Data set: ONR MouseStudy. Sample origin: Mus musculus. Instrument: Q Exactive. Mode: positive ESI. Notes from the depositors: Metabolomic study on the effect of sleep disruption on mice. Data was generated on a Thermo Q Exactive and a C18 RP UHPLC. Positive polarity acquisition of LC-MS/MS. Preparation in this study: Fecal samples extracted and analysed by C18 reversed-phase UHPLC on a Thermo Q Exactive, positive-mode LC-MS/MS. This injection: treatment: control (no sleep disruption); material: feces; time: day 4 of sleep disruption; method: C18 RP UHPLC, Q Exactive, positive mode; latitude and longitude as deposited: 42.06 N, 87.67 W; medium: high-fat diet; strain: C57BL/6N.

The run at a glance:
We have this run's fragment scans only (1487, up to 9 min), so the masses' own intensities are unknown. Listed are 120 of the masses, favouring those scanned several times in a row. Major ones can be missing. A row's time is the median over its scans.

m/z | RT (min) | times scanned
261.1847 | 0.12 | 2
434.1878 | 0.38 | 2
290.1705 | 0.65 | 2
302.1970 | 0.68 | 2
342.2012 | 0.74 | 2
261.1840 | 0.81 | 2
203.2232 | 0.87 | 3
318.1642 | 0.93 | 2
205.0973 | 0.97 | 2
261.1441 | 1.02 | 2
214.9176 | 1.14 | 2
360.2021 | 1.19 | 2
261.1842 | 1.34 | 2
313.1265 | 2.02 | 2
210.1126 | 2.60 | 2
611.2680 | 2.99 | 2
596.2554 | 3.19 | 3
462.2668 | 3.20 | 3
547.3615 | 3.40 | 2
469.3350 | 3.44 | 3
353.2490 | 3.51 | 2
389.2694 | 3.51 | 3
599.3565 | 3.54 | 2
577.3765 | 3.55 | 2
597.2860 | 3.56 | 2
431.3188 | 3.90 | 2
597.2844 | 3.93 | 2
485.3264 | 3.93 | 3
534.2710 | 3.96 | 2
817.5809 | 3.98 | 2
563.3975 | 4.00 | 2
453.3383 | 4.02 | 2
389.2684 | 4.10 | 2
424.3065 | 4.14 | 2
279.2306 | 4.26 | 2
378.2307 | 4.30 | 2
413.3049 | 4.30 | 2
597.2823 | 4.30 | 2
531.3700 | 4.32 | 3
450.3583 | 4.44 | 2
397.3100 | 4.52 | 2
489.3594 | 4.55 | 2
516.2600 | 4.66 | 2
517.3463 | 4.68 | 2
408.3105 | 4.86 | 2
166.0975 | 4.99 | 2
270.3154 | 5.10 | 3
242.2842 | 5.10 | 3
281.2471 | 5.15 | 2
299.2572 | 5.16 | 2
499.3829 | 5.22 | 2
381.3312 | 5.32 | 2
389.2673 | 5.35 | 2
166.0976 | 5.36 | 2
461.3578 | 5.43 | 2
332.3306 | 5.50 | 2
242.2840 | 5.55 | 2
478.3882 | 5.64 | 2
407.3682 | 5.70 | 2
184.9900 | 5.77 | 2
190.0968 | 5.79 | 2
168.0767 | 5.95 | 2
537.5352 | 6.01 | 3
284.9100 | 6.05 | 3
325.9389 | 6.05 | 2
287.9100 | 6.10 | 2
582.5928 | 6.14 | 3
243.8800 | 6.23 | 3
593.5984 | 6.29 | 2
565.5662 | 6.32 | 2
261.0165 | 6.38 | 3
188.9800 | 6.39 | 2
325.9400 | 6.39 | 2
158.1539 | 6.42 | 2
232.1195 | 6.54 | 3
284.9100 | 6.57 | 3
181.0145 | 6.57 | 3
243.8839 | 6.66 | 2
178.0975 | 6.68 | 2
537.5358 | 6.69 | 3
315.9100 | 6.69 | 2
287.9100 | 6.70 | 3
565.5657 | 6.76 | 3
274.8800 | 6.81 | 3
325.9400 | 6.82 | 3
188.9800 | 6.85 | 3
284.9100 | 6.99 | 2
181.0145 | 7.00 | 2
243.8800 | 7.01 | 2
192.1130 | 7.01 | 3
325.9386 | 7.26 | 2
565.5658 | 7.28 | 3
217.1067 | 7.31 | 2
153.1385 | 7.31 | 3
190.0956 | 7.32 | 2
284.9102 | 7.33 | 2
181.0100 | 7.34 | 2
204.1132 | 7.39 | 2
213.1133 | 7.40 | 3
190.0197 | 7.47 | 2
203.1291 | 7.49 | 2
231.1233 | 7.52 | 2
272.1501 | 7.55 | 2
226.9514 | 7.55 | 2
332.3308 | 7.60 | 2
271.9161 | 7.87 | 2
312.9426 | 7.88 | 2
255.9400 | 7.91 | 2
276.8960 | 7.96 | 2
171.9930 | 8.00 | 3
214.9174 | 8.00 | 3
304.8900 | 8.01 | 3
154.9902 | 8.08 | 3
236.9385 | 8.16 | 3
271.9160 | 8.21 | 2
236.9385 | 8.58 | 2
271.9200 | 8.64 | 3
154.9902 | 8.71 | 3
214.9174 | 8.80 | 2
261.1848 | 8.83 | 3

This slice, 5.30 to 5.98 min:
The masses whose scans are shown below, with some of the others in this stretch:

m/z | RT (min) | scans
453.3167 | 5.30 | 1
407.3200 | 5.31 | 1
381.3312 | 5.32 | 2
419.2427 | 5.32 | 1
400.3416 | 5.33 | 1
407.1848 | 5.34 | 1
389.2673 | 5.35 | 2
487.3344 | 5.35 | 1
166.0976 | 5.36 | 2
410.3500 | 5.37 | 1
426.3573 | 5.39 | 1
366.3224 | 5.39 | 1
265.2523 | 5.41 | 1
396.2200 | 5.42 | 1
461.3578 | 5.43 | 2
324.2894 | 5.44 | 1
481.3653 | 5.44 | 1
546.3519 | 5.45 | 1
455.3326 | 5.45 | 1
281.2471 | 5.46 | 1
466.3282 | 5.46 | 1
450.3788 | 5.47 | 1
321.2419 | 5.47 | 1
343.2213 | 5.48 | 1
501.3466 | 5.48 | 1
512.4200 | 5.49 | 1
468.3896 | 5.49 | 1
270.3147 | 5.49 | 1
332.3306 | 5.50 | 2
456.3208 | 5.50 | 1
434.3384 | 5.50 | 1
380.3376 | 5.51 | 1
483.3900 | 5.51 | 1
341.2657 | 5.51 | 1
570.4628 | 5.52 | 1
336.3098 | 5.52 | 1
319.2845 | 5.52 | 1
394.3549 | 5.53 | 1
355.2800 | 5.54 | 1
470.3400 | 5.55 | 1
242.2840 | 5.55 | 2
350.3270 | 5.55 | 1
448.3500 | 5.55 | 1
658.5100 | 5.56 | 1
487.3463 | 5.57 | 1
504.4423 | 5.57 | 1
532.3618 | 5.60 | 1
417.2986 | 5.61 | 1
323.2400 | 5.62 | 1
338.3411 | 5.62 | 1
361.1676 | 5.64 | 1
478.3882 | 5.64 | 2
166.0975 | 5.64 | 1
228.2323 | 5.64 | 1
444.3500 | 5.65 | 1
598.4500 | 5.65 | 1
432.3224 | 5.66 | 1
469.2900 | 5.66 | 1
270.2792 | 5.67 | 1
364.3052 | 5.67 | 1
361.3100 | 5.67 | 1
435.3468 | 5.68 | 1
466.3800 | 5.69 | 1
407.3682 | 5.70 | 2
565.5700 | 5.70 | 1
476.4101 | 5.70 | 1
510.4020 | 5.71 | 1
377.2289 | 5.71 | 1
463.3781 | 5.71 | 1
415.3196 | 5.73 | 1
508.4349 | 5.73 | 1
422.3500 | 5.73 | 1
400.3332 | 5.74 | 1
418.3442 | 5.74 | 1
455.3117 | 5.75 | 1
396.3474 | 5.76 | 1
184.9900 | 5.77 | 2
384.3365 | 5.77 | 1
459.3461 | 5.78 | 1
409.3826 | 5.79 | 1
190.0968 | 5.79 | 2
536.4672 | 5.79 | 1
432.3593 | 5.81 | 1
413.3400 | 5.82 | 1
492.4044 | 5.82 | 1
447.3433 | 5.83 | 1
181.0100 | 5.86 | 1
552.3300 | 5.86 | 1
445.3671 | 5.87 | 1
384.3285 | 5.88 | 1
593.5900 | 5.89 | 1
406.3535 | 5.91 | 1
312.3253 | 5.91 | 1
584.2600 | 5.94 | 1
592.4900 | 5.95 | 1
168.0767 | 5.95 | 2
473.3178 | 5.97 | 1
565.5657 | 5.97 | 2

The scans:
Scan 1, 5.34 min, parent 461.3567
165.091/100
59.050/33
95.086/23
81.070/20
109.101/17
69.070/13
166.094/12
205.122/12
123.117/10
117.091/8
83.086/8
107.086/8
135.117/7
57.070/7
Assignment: By mass alone: 135.117 C10H15+, 123.117 C9H15+, 117.091 C6H13O2+, 109.101 C8H13+, 107.086 C8H11+, 95.086 C7H11+, 83.086 C6H11+, 81.070 C6H9+, 69.070 C5H9+, 59.050 C3H7O+, 57.070 C4H9+. Ranked ion formulas (unconfirmed): C24H49N2O6+, score 0.23. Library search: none.

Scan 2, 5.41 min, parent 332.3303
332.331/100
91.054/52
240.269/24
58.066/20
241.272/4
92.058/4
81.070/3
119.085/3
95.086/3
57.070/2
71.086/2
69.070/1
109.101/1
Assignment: Likely Benzyl-dimethyl-tetradecylammonium, CCCCCCCCCCCCCC[N+](C)(C)Cc1ccccc1 or a close isomer (C23H42N, [M]+). Class: Benzene and substituted derivatives.
Peaks: 58.066 C3H8N+ | 81.070 C6H9+ | 91.054 C7H7+ | 95.086 C7H11+ | 119.085 C9H11+ | 240.269 C16H34N+ (C7H8 lost) | 332.331 C23H42N+ (precursor)

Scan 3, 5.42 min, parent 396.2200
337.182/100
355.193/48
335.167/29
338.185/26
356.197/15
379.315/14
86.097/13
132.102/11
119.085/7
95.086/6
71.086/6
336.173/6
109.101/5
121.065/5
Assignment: Ranked ion formulas (unconfirmed): C21H34NO4S+, score 0.66. The first would be C21H33NO4S as [M+H]+. Under C21H34NO4S+: fragments: 355.193 C19H31O4S+, 337.182 C19H29O3S+, 335.167 C19H27O3S+, 132.102 C6H14NO2+, 121.065 C8H9O+, 119.085 C9H11+, 109.101 C8H13+, 95.086 C7H11+, 86.097 C5H12N+, 71.086 C5H11+. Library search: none.

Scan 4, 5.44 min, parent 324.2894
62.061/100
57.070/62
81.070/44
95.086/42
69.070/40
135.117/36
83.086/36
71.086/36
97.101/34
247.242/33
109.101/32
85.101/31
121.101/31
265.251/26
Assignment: Level 3: NAE 18:2 | C20H37NO2 | [M+H]+.
Peaks: 57.070 C4H9+ | 62.061 C2H8NO+ | 69.070 C5H9+ | 71.086 C5H11+ | 81.070 C6H9+ | 83.086 C6H11+ | 85.101 C6H13+ | 95.086 C7H11+ | 97.101 C7H13+ | 109.101 C8H13+ | 121.101 C9H13+ | 135.117 C10H15+ | 247.242 C18H31+ (C2H7NO2 lost) | 265.251 C18H33O+ (C2H5NO lost)

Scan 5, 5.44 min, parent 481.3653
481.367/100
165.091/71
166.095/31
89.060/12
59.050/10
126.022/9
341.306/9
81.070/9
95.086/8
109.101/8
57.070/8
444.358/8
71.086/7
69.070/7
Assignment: Best ion formula, uncertain: C30H50NaO3+.
Peaks: 57.070 C4H9+ | 59.050 C3H7O+ | 69.070 C5H9+ | 71.086 C5H11+ | 81.070 C6H9+ | 95.086 C7H11+ | 109.101 C8H13+ | 165.091 C10H13O2+ | 341.306 C21H41O3+ | 481.367 C30H50NaO3+ (precursor)

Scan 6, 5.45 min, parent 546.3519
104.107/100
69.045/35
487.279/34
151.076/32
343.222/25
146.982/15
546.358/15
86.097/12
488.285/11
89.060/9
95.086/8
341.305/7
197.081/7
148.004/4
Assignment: Probably LPC 18:0, C26H54NO7P, as [M+Na]+.
Peaks: 86.097 C5H12N+ | 95.086 C7H11+ | 104.107 C5H14NO+ | 146.982 C2H5NaO4P+ | 151.076 C9H11O2+ | 197.081 C10H13O4+ | 341.305 C21H41O3+ | 487.279 C23H45NaO7P+ (C3H9N lost) | 546.358 C26H54NNaO7P+ (precursor)

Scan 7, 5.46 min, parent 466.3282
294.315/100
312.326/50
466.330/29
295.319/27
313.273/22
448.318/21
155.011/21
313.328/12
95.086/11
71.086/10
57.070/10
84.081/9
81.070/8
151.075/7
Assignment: C23H49NO6P+; most likely C23H48NO6P as [M+H]+. No structure assigned. Class: Glycerophospholipids.
Peaks: 57.070 C4H9+ | 71.086 C5H11+ | 81.070 C6H9+ | 84.081 C5H10N+ | 95.086 C7H11+ | 151.075 C9H11O2+ | 155.011 C3H8O5P+ | 294.315 C20H40N+ | 312.326 C20H42NO+ | 313.273 C19H37O3+ | 448.318 C23H47NO5P+ (H2O lost) | 466.330 C23H49NO6P+ (precursor)

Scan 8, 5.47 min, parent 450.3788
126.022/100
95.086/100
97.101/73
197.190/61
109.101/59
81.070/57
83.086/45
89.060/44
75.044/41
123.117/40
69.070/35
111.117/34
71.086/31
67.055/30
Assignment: C24H52NO6+; most likely C24H48O6 as [M+NH4]+. No structure assigned.
Peaks: 67.055 C5H7+ | 69.070 C5H9+ | 71.086 C5H11+ | 75.044 C3H7O2+ | 81.070 C6H9+ | 83.086 C6H11+ | 95.086 C7H11+ | 97.101 C7H13+ | 109.101 C8H13+ | 111.117 C8H15+ | 123.117 C9H15+ | 197.190 C13H25O+

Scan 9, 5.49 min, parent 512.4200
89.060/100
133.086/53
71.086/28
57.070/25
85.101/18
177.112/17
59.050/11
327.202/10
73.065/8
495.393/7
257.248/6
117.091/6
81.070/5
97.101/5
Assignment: By mass alone: 117.091 C6H13O2+, 89.060 C4H9O2+, 85.101 C6H13+, 73.065 C4H9O+, 71.086 C5H11+, 59.050 C3H7O+, 57.070 C4H9+. No formula scored well. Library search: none.

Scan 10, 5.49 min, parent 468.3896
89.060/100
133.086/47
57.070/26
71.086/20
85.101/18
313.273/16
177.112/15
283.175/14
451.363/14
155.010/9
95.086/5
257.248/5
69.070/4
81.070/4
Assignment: [M+NH4]+ of C24H50O7; a weak lead is Hexaethylene glycol monododecyl ether, CCCCCCCCCCCCOCCOCCOCCOCCOCCOCCO or something close to it. Class: Organooxygen compounds.
Peaks: 57.070 C4H9+ | 69.070 C5H9+ | 71.086 C5H11+ | 81.070 C6H9+ | 85.101 C6H13+ | 95.086 C7H11+ | 257.248 C16H33O2+ | 283.175 C12H27O7+ | 451.363 C24H51O7+ (NH3 lost)

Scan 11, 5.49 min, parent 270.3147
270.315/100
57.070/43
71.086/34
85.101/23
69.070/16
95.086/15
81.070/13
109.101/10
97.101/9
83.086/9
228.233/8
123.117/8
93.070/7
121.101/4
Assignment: The ion is C18H40N+. A better scan would help confirm this.
Peaks: 57.070 C4H9+ | 69.070 C5H9+ | 71.086 C5H11+ | 83.086 C6H11+ | 85.101 C6H13+ | 97.101 C7H13+ | 270.315 C18H40N+ (precursor)

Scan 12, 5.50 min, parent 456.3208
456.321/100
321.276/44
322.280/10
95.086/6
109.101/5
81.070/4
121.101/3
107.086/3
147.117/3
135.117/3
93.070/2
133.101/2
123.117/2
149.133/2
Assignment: By mass alone: 149.133 C11H17+, 147.117 C11H15+, 135.117 C10H15+, 133.101 C10H13+, 123.117 C9H15+, 121.101 C9H13+, 109.101 C8H13+, 107.086 C8H11+, 95.086 C7H11+, 93.070 C7H9+, 81.070 C6H9+. Ranked ion formulas (unconfirmed): C27H42N3O3+, score 0.12. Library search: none.

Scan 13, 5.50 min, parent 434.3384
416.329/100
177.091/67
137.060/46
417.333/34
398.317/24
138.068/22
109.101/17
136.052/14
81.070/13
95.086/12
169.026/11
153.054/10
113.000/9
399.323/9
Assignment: Mass differences fit H2O to 416.329, 2 H2O to 398.317. Ranked ion formulas (unconfirmed): C25H44N3O3+, score 0.86. The first would be C25H43N3O3 as [M+H]+. Under C25H44N3O3+: fragment formulas: 416.329 C25H42N3O2+, 398.317 C25H40N3O+, 177.091 C11H13O2+, 153.054 C8H9O3+, 137.060 C8H9O2+, 109.101 C8H13+, 95.086 C7H11+, 81.070 C6H9+. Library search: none.

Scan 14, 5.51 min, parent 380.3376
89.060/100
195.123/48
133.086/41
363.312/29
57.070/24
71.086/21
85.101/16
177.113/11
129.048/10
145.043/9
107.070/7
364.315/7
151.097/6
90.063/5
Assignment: Likely 3,6,9,12-Tetraoxatetracosan-1-ol, CCCCCCCCCCCCOCCOCCOCCOCCO or a close isomer (C20H42O5, [M+NH4]+).
Peaks: 57.070 C4H9+ | 71.086 C5H11+ | 85.101 C6H13+ | 107.070 C4H11O3+ | 151.097 C6H15O4+ | 195.123 C8H19O5+ | 363.312 C20H43O5+ (NH3 lost)

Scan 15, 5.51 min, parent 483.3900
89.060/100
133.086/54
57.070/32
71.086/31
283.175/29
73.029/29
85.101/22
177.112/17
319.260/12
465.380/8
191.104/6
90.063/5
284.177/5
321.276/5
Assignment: By mass alone: 89.060 C4H9O2+, 85.101 C6H13+, 73.029 C3H5O2+, 71.086 C5H11+, 57.070 C4H9+. No formula scored well. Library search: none.

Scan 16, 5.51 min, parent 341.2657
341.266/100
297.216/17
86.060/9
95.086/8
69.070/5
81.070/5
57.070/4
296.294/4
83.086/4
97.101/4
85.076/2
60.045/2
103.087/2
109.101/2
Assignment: The ion is C18H38NaO4+. Another ion of the same compound would help confirm this.

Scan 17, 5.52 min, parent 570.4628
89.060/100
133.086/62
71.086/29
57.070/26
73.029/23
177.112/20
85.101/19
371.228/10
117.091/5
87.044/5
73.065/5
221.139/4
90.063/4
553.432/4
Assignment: By mass alone: 117.091 C6H13O2+, 89.060 C4H9O2+, 85.101 C6H13+, 73.029 C3H5O2+, 71.086 C5H11+, 57.070 C4H9+. No formula scored well. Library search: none.

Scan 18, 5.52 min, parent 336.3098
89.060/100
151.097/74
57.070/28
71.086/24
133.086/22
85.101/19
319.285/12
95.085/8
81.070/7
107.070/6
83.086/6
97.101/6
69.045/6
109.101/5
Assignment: Likely Triethylene Glycol Monododecyl Ether, CCCCCCCCCCCCOCCOCCOCCO or a close isomer (C18H38O4, [M+NH4]+). Class: Organooxygen compounds.
Peaks: 57.070 C4H9+ | 71.086 C5H11+ | 81.070 C6H9+ | 83.086 C6H11+ | 85.101 C6H13+ | 95.085 C7H11+ | 97.101 C7H13+ | 107.070 C4H11O3+ | 109.101 C8H13+ | 151.097 C6H15O4+ | 319.285 C18H39O4+ (NH3 lost)

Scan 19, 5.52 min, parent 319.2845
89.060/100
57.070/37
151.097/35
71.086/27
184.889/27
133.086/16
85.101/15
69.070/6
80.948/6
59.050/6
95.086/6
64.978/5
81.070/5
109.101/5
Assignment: Level 3: C18H38O4 | [M+H]+ | Triethylene Glycol Monododecyl Ether or isomer | CCCCCCCCCCCCOCCOCCOCCO Chain, branch and double-bond positions are not determined.
Peaks: 57.070 C4H9+ | 71.086 C5H11+ | 85.101 C6H13+ | 151.097 C6H15O4+

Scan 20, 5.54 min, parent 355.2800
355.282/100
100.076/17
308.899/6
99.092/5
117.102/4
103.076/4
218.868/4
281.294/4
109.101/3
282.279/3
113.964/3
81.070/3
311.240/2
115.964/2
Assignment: Best ion formula, uncertain: C19H40NaO4+. Another ion of the same compound would help confirm this.

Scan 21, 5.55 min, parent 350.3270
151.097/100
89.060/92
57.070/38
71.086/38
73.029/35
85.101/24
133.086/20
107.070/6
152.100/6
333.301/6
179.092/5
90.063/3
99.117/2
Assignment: [M+NH4]+ of C19H40O4; a weak lead is 2-[2-(2-tridecoxyethoxy)ethoxy]ethanol, CCCCCCCCCCCCCOCCOCCOCCO or something close to it. Class: Organooxygen compounds.
Peaks: 57.070 C4H9+ | 71.086 C5H11+ | 73.029 C3H5O2+ | 85.101 C6H13+ | 107.070 C4H11O3+ | 151.097 C6H15O4+ | 333.301 C19H41O4+ (NH3 lost)

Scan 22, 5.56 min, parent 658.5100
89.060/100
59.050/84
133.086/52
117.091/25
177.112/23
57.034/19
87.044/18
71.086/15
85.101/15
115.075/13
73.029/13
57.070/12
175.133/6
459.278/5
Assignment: [M+NH4]+ of C33H68O11; a weak lead is C13-Alcohol-10-ethoxylate, CCCCCCCCCCCCCOCCOCCOCCOCCOCCOCCOCCOCCOCCOCCO or something close to it. Class: Organooxygen compounds.
Candidates for C33H68O11 [M+NH4]+, with the chance of each: C13-Alcohol-10-ethoxylate, CCCCCCCCCCCCCOCCOCCOCCOCCOCCOCCOCCOCCOCCOCCO 25% | CCCCCCCCCCOCC(C)OCC(C)OCC(C)OCCOCCOCCOCCOCCOCCOCCO 8% | CCCCCCCCCOCC(C)OCC(C)OCC(C)OCC(C)OCCOCCOCCOCCOCCOCCO (in silico) 3% | something else 64%
Peaks: 57.034 C3H5O+ | 57.070 C4H9+ | 59.050 C3H7O+ | 71.086 C5H11+ | 73.029 C3H5O2+ | 85.101 C6H13+ | 87.044 C4H7O2+ | 89.060 C4H9O2+ | 115.075 C6H11O2+ | 117.091 C6H13O2+ | 133.086 C6H13O3+ | 175.133 C9H19O3+ | 177.112 C8H17O4+

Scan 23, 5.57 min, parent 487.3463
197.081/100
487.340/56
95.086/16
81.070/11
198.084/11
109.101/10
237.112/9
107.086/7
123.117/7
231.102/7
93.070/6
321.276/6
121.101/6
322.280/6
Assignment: By mass alone: 123.117 C9H15+, 121.101 C9H13+, 109.101 C8H13+, 107.086 C8H11+, 95.086 C7H11+, 93.070 C7H9+, 81.070 C6H9+. No formula scored well. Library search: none.

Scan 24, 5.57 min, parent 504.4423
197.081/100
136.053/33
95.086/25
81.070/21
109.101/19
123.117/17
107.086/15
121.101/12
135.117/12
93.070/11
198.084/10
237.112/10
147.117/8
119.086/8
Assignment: C32H58NO3+; most likely C32H54O3 as [M+NH4]+. No structure assigned. A better scan would help confirm this.
Peaks: 81.070 C6H9+ | 93.070 C7H9+ | 95.086 C7H11+ | 107.086 C8H11+ | 109.101 C8H13+ | 119.086 C9H11+ | 121.101 C9H13+ | 123.117 C9H15+ | 135.117 C10H15+ | 136.053 C8H8O2+• | 147.117 C11H15+

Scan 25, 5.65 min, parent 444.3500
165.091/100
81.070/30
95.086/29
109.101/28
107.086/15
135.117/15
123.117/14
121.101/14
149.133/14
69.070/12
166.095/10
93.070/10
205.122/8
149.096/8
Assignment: Formula only (level 4): C25H49NO3S, [M+H]+.
Peaks: 69.070 C5H9+ | 81.070 C6H9+ | 93.070 C7H9+ | 95.086 C7H11+ | 107.086 C8H11+ | 109.101 C8H13+ | 121.101 C9H13+ | 123.117 C9H15+ | 135.117 C10H15+ | 149.096 C10H13O+ | 149.133 C11H17+ | 165.091 C10H13O2+ | 205.122 C13H17O2+

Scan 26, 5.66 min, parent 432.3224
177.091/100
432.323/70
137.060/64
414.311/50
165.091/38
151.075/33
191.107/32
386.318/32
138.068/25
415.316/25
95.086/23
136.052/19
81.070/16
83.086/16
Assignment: Ion C25H42N3O3+; neutral C25H41N3O3, RDBE 7; structure open.
Peaks: 81.070 C6H9+ | 83.086 C6H11+ | 95.086 C7H11+ | 136.052 C8H8O2+• | 137.060 C8H9O2+ | 138.068 C8H10O2+• | 151.075 C9H11O2+ | 165.091 C10H13O2+ | 177.091 C11H13O2+ | 191.107 C12H15O2+ | 386.318 C24H40N3O+ (CH2O2 lost) | 414.311 C25H40N3O2+ (H2O lost) | 432.323 C25H42N3O3+ (precursor)

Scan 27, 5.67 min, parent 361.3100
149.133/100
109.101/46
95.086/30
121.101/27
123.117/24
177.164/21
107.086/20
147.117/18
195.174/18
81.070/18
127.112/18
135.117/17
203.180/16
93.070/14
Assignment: The ion is C24H41O2+.
Peaks: 81.070 C6H9+ | 93.070 C7H9+ | 95.086 C7H11+ | 107.086 C8H11+ | 109.101 C8H13+ | 121.101 C9H13+ | 123.117 C9H15+ | 127.112 C8H15O+ | 135.117 C10H15+ | 147.117 C11H15+ | 149.133 C11H17+ | 177.164 C13H21+ | 195.174 C13H23O+ | 203.180 C15H23+

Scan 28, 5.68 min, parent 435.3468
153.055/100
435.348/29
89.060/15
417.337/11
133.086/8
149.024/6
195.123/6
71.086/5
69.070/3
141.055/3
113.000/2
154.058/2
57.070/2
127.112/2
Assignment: The ion is C27H47O4+.
Peaks: 71.086 C5H11+ | 149.024 C8H5O3+ | 153.055 C8H9O3+ | 417.337 C27H45O3+ (H2O lost) | 435.348 C27H47O4+ (precursor)

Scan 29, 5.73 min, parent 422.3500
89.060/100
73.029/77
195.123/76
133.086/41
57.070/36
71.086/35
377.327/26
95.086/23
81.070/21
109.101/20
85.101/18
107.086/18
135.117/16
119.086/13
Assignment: C22H48NO6+; most likely C22H44O6 as [M+NH4]+. No structure assigned. Class: Carboxylic acids and derivatives.
Candidates for C22H44O6 [M+NH4]+, with the chance of each: CCCCCCCCCCCCCOCCOCCOCCOCCOC=O (in silico) 20% | something else 80%
Peaks: 57.070 C4H9+ | 71.086 C5H11+ | 73.029 C3H5O2+ | 81.070 C6H9+ | 85.101 C6H13+ | 95.086 C7H11+ | 107.086 C8H11+ | 109.101 C8H13+ | 119.086 C9H11+ | 135.117 C10H15+ | 195.123 C8H19O5+ | 377.327 C21H45O5+ (CH3NO lost)

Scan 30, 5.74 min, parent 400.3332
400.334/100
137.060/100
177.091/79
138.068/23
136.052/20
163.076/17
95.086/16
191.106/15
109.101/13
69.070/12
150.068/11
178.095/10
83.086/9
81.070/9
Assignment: Precursor ion composition C27H44O2+; no structure assigned.
Peaks: 69.070 C5H9+ | 81.070 C6H9+ | 83.086 C6H11+ | 95.086 C7H11+ | 109.101 C8H13+ | 136.052 C8H8O2+• | 137.060 C8H9O2+ | 138.068 C8H10O2+• | 150.068 C9H10O2+• | 163.076 C10H11O2+ | 177.091 C11H13O2+ | 191.106 C12H15O2+ | 400.334 C27H44O2+ (precursor)

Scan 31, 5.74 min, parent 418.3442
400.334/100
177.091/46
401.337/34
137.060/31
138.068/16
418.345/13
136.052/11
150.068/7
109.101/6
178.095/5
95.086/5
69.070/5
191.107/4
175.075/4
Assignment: Mass differences fit H2O to 400.334. By mass alone: 109.101 C8H13+, 95.086 C7H11+, 69.070 C5H9+. No formula scored well. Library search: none.

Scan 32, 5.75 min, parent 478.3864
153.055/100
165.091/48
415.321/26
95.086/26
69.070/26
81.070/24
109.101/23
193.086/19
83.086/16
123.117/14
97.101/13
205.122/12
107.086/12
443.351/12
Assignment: Mass differences fit H2O + NH3 to 443.351. By mass alone: 153.055 C8H9O3+, 123.117 C9H15+, 109.101 C8H13+, 107.086 C8H11+, 97.101 C7H13+, 95.086 C7H11+, 83.086 C6H11+, 81.070 C6H9+, 69.070 C5H9+. No formula scored well. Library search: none.

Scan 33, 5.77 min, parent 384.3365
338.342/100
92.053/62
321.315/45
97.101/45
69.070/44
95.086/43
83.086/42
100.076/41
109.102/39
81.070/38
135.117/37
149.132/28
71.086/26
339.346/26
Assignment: By mass alone: 149.132 C11H17+, 135.117 C10H15+, 109.102 C8H13+, 100.076 C5H10NO+, 97.101 C7H13+, 95.086 C7H11+, 83.086 C6H11+, 81.070 C6H9+, 71.086 C5H11+, 69.070 C5H9+. No formula scored well. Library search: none.

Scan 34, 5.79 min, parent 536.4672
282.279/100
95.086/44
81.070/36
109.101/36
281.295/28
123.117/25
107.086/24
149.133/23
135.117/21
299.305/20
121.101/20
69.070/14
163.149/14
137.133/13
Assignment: Ranked ion formulas (unconfirmed): C33H62NO4+, score 0.82. Under C33H62NO4+: fragments: 282.279 C18H36NO+, 163.149 C12H19+, 149.133 C11H17+, 137.133 C10H17+, 135.117 C10H15+, 123.117 C9H15+, 121.101 C9H13+, 109.101 C8H13+, 107.086 C8H11+, 95.086 C7H11+, 81.070 C6H9+, 69.070 C5H9+. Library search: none.

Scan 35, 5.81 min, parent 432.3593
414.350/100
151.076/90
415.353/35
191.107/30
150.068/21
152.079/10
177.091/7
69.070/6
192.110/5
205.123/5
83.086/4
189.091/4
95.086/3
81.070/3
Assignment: Mass differences fit H2O to 414.350. By mass alone: 69.070 C5H9+. No formula scored well. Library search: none.

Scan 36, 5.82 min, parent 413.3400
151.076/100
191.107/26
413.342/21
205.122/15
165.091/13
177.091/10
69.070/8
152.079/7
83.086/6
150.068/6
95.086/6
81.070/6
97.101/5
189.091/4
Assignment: [M+H]+ of C28H44O2; a weak lead is CC(C)=CCCC(C)CCCC(C)=CCCC1(C)CCc2cc(O)c(C)c(C)c2O1 or something close to it. Class: Prenol lipids.
Candidates for C28H44O2 [M+H]+, with the chance of each: CC(C)=CCCC(C)CCCC(C)=CCCC1(C)CCc2cc(O)c(C)c(C)c2O1 31% | CC(=CCCC1(C)CCc2c(C)c(O)cc(C)c2O1)CCC=C(C)CCCC(C)C 18% | C=CC(C(C)CCC=C(C)CCCC(C)C)C1(C)CCc2c(C)c(O)cc(C)c2O1 4% | something else 47%
Peaks: 69.070 C5H9+ | 81.070 C6H9+ | 83.086 C6H11+ | 95.086 C7H11+ | 97.101 C7H13+ | 151.076 C9H11O2+ | 165.091 C10H13O2+ | 177.091 C11H13O2+ | 189.091 C12H13O2+ | 191.107 C12H15O2+ | 205.122 C13H17O2+ | 413.342 C28H45O2+ (precursor)

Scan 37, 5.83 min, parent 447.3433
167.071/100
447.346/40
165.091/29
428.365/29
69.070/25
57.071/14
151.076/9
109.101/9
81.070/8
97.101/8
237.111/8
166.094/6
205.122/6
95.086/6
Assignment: By mass alone: 109.101 C8H13+, 97.101 C7H13+, 95.086 C7H11+, 81.070 C6H9+, 69.070 C5H9+, 57.071 C4H9+. Ranked ion formulas (unconfirmed): C23H47N2O6+, score 0.35. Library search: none.

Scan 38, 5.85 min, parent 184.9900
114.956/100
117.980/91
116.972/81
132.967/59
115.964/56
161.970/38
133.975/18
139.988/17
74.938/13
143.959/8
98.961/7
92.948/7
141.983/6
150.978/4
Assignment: Likely inorganic or metal-containing ion.

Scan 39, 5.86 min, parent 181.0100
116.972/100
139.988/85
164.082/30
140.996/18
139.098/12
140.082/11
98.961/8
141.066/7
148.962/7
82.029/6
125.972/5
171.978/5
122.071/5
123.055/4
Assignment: No formula scored well. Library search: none.

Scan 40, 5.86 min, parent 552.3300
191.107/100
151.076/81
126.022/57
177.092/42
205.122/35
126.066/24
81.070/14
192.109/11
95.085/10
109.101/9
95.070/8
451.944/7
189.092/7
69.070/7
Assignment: By mass alone: 109.101 C8H13+, 95.085 C7H11+, 81.070 C6H9+, 69.070 C5H9+. No formula scored well. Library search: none.

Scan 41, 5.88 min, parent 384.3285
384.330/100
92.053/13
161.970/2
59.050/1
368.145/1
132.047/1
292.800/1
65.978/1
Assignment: By mass alone: 59.050 C3H7O+. Ranked ion formulas (unconfirmed): C23H46NOS+, score 0.20. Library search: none.

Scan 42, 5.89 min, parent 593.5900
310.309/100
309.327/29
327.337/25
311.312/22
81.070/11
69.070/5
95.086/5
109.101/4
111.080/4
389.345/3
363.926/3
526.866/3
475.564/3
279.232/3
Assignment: By mass alone: 81.070 C6H9+, 69.070 C5H9+. No formula scored well. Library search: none.

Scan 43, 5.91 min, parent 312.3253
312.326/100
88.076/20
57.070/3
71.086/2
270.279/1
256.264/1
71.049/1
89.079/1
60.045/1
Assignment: [M+H]+ of C20H41NO; a weak lead is N-hexadecylbutanamide, CCCCCCCCCCCCCCCCNC(=O)CCC or something close to it.
Candidates for C20H41NO [M+H]+, with the chance of each: N-hexadecylbutanamide, CCCCCCCCCCCCCCCCNC(=O)CCC 35% | N-hexadecyl-2-methylpropanamide, CCCCCCCCCCCCCCCCNC(=O)C(C)C 4% | something else 61%
Peaks: 57.070 C4H9+ | 71.049 C4H7O+ | 71.086 C5H11+ | 88.076 C4H10NO+ | 256.264 C16H34NO+ (C4H8 lost) | 270.279 C17H36NO+ (C3H6 lost) | 312.326 C20H42NO+ (precursor)

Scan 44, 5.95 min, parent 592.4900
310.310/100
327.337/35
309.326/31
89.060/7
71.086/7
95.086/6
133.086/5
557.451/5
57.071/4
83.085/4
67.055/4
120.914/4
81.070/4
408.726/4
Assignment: By mass alone: 95.086 C7H11+, 89.060 C4H9O2+, 71.086 C5H11+. No formula scored well. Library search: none.

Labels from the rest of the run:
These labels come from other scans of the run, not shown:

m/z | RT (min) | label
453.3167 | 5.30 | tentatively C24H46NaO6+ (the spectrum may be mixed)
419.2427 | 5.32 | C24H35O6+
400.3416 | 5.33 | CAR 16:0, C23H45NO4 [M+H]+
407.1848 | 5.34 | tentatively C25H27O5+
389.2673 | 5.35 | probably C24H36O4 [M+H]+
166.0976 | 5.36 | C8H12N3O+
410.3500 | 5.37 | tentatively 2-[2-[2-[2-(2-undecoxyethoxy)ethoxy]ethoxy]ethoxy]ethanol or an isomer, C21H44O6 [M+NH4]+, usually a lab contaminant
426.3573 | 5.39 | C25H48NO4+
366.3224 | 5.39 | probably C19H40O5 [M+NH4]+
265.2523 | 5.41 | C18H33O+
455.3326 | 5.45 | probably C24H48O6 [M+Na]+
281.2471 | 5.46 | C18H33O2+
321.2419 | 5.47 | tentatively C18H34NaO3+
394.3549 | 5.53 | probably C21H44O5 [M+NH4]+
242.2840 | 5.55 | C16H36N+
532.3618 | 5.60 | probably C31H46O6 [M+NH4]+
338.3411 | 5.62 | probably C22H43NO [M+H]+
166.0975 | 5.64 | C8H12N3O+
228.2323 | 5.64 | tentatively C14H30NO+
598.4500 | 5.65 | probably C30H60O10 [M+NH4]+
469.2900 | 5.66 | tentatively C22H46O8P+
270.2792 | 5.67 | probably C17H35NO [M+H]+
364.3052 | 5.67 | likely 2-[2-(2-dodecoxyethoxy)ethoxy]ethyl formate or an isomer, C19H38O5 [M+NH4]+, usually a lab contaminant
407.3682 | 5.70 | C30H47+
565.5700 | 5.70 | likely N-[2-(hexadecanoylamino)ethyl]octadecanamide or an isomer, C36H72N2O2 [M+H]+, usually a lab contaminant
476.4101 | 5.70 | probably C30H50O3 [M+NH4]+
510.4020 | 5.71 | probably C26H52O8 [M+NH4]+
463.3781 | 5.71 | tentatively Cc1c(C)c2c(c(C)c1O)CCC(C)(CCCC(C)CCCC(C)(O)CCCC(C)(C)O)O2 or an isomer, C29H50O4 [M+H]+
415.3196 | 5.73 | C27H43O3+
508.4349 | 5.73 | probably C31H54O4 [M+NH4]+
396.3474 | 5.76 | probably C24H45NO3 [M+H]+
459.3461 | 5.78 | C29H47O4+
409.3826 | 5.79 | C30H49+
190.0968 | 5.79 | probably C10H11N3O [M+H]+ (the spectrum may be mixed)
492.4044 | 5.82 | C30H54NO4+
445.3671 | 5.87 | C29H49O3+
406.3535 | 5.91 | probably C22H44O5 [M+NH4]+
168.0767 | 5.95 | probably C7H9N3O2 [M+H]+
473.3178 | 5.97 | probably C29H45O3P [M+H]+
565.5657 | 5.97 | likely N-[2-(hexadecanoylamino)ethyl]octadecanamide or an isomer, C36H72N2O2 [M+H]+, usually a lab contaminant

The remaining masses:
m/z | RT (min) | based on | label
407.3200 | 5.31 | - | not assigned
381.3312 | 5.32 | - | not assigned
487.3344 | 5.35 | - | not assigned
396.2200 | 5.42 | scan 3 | not assigned
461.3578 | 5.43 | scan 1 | not assigned
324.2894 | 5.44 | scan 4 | NAE 18:2, C20H37NO2 [M+H]+
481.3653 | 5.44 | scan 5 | tentatively C30H50NaO3+
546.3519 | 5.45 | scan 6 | likely LPC 18:0, C26H54NO7P [M+Na]+
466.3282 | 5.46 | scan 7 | probably C23H48NO6P [M+H]+
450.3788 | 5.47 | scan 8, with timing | probably [M+NH4]+ of the molecule that gives 455.3326 (C24H48O6)
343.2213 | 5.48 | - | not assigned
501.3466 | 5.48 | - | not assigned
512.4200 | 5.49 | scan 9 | not assigned
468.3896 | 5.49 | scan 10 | tentatively Hexaethylene glycol monododecyl ether or an isomer, C24H50O7 [M+NH4]+, usually a lab contaminant
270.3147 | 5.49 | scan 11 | probably C18H40N+
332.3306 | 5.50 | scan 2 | likely Benzyl-dimethyl-tetradecylammonium or an isomer, C23H42N [M]+, usually a lab contaminant
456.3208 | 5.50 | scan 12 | not assigned
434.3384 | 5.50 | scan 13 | not assigned
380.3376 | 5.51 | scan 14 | likely 3,6,9,12-Tetraoxatetracosan-1-ol or an isomer, C20H42O5 [M+NH4]+, usually a lab contaminant
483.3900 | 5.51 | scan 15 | not assigned
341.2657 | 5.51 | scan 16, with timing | probably [M+Na]+ of the molecule that gives 336.3098 (likely Triethylene Glycol Monododecyl Ether or an isomer), usually a lab contaminant
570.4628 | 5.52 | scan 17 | not assigned
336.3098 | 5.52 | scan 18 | likely Triethylene Glycol Monododecyl Ether or an isomer, C18H38O4 [M+NH4]+, usually a lab contaminant
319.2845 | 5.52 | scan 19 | tentatively Triethylene Glycol Monododecyl Ether or an isomer, C18H38O4 [M+H]+, usually a lab contaminant
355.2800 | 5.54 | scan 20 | tentatively C19H40NaO4+
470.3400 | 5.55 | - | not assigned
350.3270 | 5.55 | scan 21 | tentatively 2-[2-(2-tridecoxyethoxy)ethoxy]ethanol or an isomer, C19H40O4 [M+NH4]+, usually a lab contaminant
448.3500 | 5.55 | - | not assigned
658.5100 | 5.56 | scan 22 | tentatively C13-Alcohol-10-ethoxylate or an isomer, C33H68O11 [M+NH4]+, usually a lab contaminant
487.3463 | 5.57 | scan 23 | not assigned
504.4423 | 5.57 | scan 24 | probably C32H54O3 [M+NH4]+
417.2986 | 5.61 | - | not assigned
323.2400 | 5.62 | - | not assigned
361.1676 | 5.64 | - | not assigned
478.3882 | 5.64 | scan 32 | not assigned
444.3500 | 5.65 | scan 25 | probably C25H49NO3S [M+H]+
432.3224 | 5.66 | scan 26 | C25H42N3O3+
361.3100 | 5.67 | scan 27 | C24H41O2+
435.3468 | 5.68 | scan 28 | C27H47O4+
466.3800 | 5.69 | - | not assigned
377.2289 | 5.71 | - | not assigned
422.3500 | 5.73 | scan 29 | probably C22H44O6 [M+NH4]+
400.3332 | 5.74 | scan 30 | C27H44O2+
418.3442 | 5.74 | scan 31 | not assigned
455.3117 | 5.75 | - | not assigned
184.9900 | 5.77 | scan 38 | probably an inorganic or metal-containing ion
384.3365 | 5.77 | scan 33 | not assigned
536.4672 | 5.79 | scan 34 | not assigned
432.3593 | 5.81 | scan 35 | not assigned
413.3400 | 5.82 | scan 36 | tentatively CC(C)=CCCC(C)CCCC(C)=CCCC1(C)CCc2cc(O)c(C)c(C)c2O1 or an isomer, C28H44O2 [M+H]+
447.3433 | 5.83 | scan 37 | not assigned
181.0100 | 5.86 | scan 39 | not assigned
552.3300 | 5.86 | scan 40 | not assigned
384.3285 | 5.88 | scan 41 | not assigned
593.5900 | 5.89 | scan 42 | not assigned
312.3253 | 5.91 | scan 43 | tentatively N-hexadecylbutanamide or an isomer, C20H41NO [M+H]+, usually a lab contaminant
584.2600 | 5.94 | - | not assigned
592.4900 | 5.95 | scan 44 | not assigned

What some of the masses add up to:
- At 5.45 min, 2 masses probably come from one molecule, C24H48O6: 455.3326 [M+Na]+ and 450.3788 [M+NH4]+.
- At 5.52 min, 2 masses probably come from one molecule, likely Triethylene Glycol Monododecyl Ether or an isomer (C18H38O4), usually a lab contaminant: 336.3098 [M+NH4]+ and 341.2657 [M+Na]+.